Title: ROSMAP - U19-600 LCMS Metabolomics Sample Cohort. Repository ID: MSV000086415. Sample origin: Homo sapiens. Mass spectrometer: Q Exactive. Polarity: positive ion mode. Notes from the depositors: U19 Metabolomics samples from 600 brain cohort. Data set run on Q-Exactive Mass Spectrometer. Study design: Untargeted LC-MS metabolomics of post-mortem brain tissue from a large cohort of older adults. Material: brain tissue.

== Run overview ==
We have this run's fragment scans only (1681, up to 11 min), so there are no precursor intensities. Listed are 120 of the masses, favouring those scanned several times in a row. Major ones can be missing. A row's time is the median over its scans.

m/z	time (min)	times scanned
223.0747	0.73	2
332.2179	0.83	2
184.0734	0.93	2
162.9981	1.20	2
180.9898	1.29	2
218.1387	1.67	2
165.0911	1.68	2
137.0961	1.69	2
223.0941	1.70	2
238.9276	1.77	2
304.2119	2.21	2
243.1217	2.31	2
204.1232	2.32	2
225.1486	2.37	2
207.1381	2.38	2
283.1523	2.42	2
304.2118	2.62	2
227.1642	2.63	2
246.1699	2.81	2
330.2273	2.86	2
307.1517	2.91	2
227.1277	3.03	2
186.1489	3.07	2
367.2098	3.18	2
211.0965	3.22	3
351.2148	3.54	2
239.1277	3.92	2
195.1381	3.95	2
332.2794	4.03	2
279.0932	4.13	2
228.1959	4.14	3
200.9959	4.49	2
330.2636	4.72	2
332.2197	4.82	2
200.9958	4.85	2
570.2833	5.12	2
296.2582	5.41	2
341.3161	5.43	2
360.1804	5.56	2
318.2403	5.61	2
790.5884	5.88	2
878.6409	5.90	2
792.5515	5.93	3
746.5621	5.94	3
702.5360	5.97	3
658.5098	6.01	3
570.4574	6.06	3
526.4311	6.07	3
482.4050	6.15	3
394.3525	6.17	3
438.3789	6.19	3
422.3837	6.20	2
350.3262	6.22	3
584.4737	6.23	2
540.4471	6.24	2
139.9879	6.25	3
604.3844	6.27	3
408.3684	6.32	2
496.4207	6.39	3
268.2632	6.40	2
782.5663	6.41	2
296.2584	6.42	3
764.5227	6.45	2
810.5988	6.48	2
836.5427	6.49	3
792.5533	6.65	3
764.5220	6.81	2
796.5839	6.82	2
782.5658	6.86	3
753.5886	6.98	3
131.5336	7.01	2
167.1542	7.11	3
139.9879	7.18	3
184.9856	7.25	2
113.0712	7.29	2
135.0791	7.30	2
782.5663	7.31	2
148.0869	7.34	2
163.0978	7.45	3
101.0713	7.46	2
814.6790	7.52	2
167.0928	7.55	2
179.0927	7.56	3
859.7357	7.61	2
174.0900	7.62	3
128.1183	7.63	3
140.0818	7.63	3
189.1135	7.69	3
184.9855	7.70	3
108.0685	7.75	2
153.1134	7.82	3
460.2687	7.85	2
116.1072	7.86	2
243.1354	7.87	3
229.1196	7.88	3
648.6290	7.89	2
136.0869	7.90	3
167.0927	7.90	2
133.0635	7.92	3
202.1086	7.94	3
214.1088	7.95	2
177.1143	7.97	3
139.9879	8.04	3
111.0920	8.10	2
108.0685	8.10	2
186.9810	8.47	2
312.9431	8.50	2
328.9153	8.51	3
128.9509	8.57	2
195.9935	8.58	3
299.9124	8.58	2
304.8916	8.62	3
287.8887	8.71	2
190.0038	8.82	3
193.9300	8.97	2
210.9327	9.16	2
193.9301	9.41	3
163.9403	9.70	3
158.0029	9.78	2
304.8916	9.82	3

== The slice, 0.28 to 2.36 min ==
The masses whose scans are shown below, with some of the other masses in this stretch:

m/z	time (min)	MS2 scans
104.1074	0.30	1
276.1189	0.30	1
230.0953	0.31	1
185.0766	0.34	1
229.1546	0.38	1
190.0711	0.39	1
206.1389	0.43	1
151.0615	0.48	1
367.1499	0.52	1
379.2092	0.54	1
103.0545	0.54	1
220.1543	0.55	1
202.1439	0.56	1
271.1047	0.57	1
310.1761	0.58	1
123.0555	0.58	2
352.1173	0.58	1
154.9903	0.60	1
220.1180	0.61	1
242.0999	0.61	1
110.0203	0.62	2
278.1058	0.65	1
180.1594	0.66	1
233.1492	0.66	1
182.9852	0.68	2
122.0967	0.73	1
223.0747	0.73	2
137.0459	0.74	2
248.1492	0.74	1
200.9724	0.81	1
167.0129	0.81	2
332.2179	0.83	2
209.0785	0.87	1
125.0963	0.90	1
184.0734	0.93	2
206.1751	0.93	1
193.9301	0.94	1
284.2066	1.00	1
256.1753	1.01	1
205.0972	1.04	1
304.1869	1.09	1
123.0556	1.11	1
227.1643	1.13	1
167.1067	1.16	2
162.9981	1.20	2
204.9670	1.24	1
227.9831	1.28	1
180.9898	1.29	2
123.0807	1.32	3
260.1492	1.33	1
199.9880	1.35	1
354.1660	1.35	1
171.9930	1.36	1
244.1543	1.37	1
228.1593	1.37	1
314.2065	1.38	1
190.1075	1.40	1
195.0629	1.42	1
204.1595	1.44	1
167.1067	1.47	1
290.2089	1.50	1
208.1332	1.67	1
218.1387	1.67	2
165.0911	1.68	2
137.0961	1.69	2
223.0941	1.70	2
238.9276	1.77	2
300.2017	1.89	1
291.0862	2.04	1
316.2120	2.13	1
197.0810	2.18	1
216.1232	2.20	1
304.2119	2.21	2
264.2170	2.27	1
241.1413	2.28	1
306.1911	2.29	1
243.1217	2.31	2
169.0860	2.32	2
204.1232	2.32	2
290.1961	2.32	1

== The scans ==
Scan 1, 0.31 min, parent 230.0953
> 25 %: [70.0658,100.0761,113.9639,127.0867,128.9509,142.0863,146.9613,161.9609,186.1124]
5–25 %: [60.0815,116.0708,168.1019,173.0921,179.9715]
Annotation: Ion formula probably C9H16N3O2S+. A better scan would help confirm this. (p = 0.74)

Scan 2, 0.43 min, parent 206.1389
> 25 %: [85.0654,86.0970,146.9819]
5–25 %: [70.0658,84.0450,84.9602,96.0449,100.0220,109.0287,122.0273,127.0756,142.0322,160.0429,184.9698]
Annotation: Fragment formulas: 127.0756 C7H11O2+, 109.0287 C6H5O2+, 86.0970 C5H12N+, 85.0654 C5H9O+, 84.0450 C4H6NO+, 70.0658 C4H8N+. Ion formula probably C9H20NO4+. (p = 0.84)

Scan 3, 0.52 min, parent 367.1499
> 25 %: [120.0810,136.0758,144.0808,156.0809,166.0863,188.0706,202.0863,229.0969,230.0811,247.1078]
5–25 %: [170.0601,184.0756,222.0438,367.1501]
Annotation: Likely formula C17H22N2O7 ([M+H]+, ion C17H23N2O7+). (p = 0.79).
Candidates for C17H22N2O7 [M+H]+, with the chance of each:
Tryptophan 2-C-mannoside, NC(Cc1c(C2OC(CO)C(O)C(O)C2O)[nH]c2ccccc12)C(=O)O: 0.28
1-beta-D-Glucopyranosyl-L-tryptophan, NC(Cc1cn(C2OC(CO)C(O)C(O)C2O)c2ccccc12)C(=O)O: 0.07
something else: 0.65

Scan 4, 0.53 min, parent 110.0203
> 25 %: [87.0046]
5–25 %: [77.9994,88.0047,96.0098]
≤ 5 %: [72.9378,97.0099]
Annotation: Likely inorganic or metal-containing ion. A better scan would help confirm this. (p = 0.89)

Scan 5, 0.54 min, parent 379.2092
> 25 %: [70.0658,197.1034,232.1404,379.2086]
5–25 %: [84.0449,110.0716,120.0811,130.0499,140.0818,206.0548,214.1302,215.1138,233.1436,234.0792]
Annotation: [M+H]+ of C17H26N6O4; probably Gly-Arg-Phe, NCC(=O)NC(CCCN=C(N)N)C(=O)NC(Cc1ccccc1)C(=O)O or a near isomer. (p = 0.71) Class: Polypeptides.

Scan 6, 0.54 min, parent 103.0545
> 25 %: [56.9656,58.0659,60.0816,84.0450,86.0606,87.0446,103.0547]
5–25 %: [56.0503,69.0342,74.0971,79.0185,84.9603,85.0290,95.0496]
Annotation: Ion formula probably C8H7+. Possibly formed in the source. Much of the strong signal is not assigned to this ion.

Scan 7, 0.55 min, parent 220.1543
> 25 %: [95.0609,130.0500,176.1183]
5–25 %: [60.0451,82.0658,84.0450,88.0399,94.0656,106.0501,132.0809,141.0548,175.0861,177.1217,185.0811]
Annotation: Ion formula probably C10H22NO4+. A better scan would help confirm this. Much of the strong signal is not assigned to this ion.

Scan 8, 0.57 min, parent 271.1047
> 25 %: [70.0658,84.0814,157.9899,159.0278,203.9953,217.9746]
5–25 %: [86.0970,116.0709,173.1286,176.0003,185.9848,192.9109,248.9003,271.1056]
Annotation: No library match. Formula: undetermined. Mass differences fit H3PO4 to 173.1286. Fragments with one fitting formula: 173.1286 C8H17N2O2+, 116.0709 C5H10NO2+, 86.0970 C5H12N+, 84.0814 C5H10N+, 70.0658 C4H8N+. Often a marker: 86.0970 (leucine or isoleucine immonium), 84.0814 (lysine or pipecolate immonium), 70.0658 (proline immonium); isomers are possible.

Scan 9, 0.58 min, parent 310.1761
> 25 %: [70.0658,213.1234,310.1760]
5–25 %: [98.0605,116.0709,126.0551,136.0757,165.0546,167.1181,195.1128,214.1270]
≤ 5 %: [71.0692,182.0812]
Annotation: Fragment formulas: 213.1234 C10H17N2O3+, 126.0551 C6H8NO2+, 98.0605 C5H8NO+, 70.0658 C4H8N+. [M+H]+ of C15H23N3O4; probably Pro-Pro-Pro, O=C(O)C1CCCN1C(=O)C1CCCN1C(=O)C1CCCN1 or a near isomer. (p = 0.78) Class: Polypeptides.

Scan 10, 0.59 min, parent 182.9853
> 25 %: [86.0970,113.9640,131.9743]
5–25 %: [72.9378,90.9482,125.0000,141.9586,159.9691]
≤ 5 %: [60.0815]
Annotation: Likely inorganic or metal-containing ion. (p = 0.80)

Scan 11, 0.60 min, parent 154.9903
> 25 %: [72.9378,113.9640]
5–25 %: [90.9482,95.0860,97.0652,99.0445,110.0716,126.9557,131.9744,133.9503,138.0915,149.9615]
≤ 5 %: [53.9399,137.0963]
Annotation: Likely inorganic or metal-containing ion. (p = 0.80)

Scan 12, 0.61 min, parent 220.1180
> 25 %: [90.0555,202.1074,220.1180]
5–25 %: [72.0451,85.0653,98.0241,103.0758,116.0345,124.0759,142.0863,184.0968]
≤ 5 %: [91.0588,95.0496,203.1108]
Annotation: Fragments: 202.1074 C9H16NO4+, 184.0968 C9H14NO3+, 90.0555 C3H8NO2+. [M+H]+ of pantothenic acid (C9H17NO5); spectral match. CC(C)(CO)C(O)C(=O)NCCC(=O)O

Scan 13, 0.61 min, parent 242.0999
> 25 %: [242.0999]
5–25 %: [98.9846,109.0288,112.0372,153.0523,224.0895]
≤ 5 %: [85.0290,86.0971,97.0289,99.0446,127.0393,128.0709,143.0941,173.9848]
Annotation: Elutes with scan 12, and together they fit one molecule, C9H17NO5, as [M+H]+ there and [M+Na]+ here. Assigned product ions: 224.0895 C9H15NNaO4+, 153.0523 C6H10NaO3+, 127.0393 C6H7O3+, 112.0372 C3H7NNaO2+, 109.0288 C6H5O2+, 85.0290 C4H5O2+. [M+Na]+ of C9H17NO5, probably pantothenic acid, CC(C)(CO)C(O)C(=O)NCCC(=O)O. (p = 0.79).
Candidates for C9H17NO5 [M+Na]+, with the chance of each:
pantothenic acid, CC(C)(CO)C(O)C(=O)NCCC(=O)O: 0.79
something else: 0.21

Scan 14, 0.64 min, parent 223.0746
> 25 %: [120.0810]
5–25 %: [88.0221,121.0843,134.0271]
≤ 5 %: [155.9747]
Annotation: Ion formula C7H15N2O4S+; adduct and structure open. A better scan would help confirm this. Much of the strong signal is not assigned to this ion.

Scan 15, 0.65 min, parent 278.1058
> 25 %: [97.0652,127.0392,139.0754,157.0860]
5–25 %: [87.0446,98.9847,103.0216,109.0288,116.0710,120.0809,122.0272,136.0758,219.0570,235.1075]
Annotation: Peaks explained: 157.0860 C8H13O3+, 139.0754 C8H11O2+, 97.0652 C6H9O+. Ion formula probably C11H20NO5S+. (p = 0.53)

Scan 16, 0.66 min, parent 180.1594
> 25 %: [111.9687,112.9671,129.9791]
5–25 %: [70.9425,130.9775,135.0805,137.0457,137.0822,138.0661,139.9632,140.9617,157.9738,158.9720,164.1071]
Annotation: Likely inorganic or metal-containing ion. A better scan would help confirm this. (p = 0.78)

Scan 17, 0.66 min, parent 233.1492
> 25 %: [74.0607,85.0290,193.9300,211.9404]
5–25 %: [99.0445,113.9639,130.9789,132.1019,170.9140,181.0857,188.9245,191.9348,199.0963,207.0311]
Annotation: Ion formula C10H21N2O4+; adduct and structure open. A better scan would help confirm this. Much of the strong signal is not assigned to this ion.

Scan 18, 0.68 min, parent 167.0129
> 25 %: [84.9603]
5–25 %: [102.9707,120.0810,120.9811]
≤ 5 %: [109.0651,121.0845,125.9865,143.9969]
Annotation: Probably not a sample metabolite as such: calcium adduct ion, CaC5H7N2O2+. (p = 0.86)

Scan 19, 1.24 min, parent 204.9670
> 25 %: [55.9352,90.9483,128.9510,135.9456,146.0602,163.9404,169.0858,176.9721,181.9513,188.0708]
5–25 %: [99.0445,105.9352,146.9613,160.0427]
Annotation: Likely inorganic or metal-containing ion. (p = 0.80)

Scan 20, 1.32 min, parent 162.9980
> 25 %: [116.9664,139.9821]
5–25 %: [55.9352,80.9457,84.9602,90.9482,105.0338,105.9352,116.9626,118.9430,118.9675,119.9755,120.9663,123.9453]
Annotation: Likely inorganic or metal-containing ion. (p = 0.80)

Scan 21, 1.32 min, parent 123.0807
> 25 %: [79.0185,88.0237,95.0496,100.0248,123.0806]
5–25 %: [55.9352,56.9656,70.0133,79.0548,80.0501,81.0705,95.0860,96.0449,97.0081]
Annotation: Likely formula C8H10O ([M+H]+, ion C8H11O+).

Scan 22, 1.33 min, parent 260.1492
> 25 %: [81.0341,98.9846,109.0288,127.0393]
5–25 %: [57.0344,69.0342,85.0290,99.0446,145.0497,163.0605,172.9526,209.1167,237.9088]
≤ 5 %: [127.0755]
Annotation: Assigned product ions: 127.0393 C6H7O3+, 109.0288 C6H5O2+, 99.0446 C5H7O2+, 85.0290 C4H5O2+, 81.0341 C5H5O+, 69.0342 C4H5O+. Ion formula probably C12H22NO5+. (p = 0.83)

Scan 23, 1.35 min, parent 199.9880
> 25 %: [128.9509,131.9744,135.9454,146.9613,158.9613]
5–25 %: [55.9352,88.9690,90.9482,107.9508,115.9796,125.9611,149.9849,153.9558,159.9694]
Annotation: Likely inorganic or metal-containing ion. (p = 0.80)

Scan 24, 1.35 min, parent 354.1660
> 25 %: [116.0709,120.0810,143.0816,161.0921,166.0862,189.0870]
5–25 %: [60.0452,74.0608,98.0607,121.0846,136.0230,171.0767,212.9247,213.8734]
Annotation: [M+H]+ of C16H23N3O6; probably Ser-Thr-Phe, CC(O)C(NC(=O)C(N)CO)C(=O)NC(Cc1ccccc1)C(=O)O or a near isomer. (p = 0.72)

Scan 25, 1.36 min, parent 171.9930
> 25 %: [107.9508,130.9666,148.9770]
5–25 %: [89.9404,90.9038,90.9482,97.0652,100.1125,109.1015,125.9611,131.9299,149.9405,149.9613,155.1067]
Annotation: Likely inorganic or metal-containing ion. (p = 0.80)

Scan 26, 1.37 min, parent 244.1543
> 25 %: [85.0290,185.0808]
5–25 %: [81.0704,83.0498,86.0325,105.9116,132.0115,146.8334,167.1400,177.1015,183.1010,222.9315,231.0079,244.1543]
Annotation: Ion formula probably C12H22NO4+. A better scan would help confirm this. (p = 0.89)

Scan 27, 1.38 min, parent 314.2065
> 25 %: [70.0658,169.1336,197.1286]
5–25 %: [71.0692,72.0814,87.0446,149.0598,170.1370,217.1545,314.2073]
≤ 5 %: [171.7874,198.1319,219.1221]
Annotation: Assigned ions: 169.1336 C9H17N2O+, 70.0658 C4H8N+. [M+H]+ of C15H27N3O4; probably Pro-Val-Val, CC(C)C(NC(=O)C(NC(=O)C1CCCN1)C(C)C)C(=O)O or a near isomer. (p = 0.75)

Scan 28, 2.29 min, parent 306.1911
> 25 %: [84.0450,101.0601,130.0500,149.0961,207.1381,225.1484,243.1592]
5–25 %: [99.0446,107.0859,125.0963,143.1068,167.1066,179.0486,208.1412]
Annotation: Fragment formulas: 243.1592 C13H23O4+, 207.1381 C13H19O2+, 149.0961 C10H13O+. Ion formula C14H28NO6+; adduct and structure open. (p = 0.97)

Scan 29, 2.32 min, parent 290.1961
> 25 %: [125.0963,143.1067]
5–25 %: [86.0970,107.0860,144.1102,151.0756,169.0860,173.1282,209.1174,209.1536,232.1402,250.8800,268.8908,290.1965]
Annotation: Assigned product ions: 209.1536 C13H21O2+, 143.1067 C8H15O2+, 125.0963 C8H13O+, 107.0860 C8H11+. Ion formula C14H28NO5+; adduct and structure open. (p = 0.92)

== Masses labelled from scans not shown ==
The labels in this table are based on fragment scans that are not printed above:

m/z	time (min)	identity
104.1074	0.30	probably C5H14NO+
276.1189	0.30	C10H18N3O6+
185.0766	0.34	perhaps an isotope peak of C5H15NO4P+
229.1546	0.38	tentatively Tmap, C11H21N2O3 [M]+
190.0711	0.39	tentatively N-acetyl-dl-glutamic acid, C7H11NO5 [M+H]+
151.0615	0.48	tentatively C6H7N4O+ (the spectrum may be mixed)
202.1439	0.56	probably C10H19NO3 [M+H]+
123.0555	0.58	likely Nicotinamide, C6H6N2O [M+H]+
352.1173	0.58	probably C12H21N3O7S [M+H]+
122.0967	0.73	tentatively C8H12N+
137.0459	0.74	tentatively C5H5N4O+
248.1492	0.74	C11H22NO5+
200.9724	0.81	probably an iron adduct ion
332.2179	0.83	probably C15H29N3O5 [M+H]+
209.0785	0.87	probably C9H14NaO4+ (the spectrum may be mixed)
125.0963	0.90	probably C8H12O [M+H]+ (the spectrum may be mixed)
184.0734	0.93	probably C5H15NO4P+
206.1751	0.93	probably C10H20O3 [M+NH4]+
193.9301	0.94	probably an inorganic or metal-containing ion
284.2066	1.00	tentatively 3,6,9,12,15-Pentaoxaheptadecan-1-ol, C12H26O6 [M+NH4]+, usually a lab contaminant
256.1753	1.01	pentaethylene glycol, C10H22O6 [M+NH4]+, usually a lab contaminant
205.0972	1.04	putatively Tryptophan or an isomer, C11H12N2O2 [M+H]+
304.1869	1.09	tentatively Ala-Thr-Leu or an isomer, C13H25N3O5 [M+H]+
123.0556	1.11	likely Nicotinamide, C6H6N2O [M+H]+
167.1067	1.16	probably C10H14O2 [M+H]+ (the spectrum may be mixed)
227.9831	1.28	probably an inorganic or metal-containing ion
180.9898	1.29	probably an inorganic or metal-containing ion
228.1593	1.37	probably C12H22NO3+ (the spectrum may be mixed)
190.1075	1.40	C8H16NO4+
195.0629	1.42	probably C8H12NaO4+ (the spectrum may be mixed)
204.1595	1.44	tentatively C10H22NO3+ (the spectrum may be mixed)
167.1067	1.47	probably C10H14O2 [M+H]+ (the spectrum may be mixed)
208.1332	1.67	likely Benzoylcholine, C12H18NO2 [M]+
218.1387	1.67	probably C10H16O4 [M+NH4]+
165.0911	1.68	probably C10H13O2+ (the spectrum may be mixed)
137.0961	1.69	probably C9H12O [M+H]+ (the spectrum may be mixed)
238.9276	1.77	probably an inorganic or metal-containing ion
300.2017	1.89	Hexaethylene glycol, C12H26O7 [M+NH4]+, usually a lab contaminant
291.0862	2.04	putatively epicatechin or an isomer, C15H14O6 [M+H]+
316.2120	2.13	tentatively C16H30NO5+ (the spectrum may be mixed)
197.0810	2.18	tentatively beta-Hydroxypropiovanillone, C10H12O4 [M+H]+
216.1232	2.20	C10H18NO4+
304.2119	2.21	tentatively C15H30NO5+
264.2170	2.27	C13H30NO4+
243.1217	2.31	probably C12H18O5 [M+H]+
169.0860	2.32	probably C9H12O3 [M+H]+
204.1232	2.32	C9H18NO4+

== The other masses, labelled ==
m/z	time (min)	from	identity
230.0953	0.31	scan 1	tentatively C9H16N3O2S+
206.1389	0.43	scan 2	tentatively C9H20NO4+
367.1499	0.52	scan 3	probably C17H22N2O7 [M+H]+
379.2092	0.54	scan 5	likely Gly-Arg-Phe or an isomer, C17H26N6O4 [M+H]+
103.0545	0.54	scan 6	tentatively C8H7+ (the spectrum may be mixed)
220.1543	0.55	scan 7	tentatively C10H22NO4+ (the spectrum may be mixed)
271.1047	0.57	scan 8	unknown
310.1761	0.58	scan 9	likely Pro-Pro-Pro or an isomer, C15H23N3O4 [M+H]+
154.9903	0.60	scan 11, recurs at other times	probably an inorganic or metal-containing ion (perhaps background, or a peak's tail)
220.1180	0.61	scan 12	putatively pantothenic acid, C9H17NO5 [M+H]+
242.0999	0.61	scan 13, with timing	probably [M+Na]+ of the molecule that gives 220.1180 (putatively pantothenic acid)
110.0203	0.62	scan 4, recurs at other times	probably an inorganic or metal-containing ion (perhaps background, or a peak's tail)
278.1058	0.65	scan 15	tentatively C11H20NO5S+
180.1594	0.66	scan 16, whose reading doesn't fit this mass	unknown
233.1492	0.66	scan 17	probably C10H21N2O4+ (the spectrum may be mixed)
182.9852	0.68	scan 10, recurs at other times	probably an inorganic or metal-containing ion (perhaps background, or a peak's tail)
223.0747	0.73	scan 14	probably C7H15N2O4S+ (the spectrum may be mixed)
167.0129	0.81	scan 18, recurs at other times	probably a calcium adduct ion (perhaps background, or a peak's tail)
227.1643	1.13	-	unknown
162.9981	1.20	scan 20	probably an inorganic or metal-containing ion
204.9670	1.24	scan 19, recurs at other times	probably an inorganic or metal-containing ion (perhaps background, or a peak's tail)
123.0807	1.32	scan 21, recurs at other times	probably C8H10O [M+H]+ (perhaps background, or a peak's tail)
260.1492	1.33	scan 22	tentatively C12H22NO5+
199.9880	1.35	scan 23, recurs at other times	probably an inorganic or metal-containing ion (perhaps background, or a peak's tail)
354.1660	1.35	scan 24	likely Ser-Thr-Phe or an isomer, C16H23N3O6 [M+H]+
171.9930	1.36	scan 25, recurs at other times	probably an inorganic or metal-containing ion (perhaps background, or a peak's tail)
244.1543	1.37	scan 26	tentatively C12H22NO4+
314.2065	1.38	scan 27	likely Pro-Val-Val or an isomer, C15H27N3O4 [M+H]+
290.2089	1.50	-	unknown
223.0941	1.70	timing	probably [M+Na]+ of the molecule that gives 218.1387 (C10H16O4)
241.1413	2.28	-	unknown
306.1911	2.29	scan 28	C14H28NO6+
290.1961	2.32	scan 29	C14H28NO5+

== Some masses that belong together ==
- At 0.61 min, 2 masses probably come from one molecule, putatively pantothenic acid (C9H17NO5): 220.1180 [M+H]+ and 242.0999 [M+Na]+.
- At 1.67 min, 2 masses probably come from one molecule, C10H16O4: 218.1387 [M+NH4]+ and 223.0941 [M+Na]+.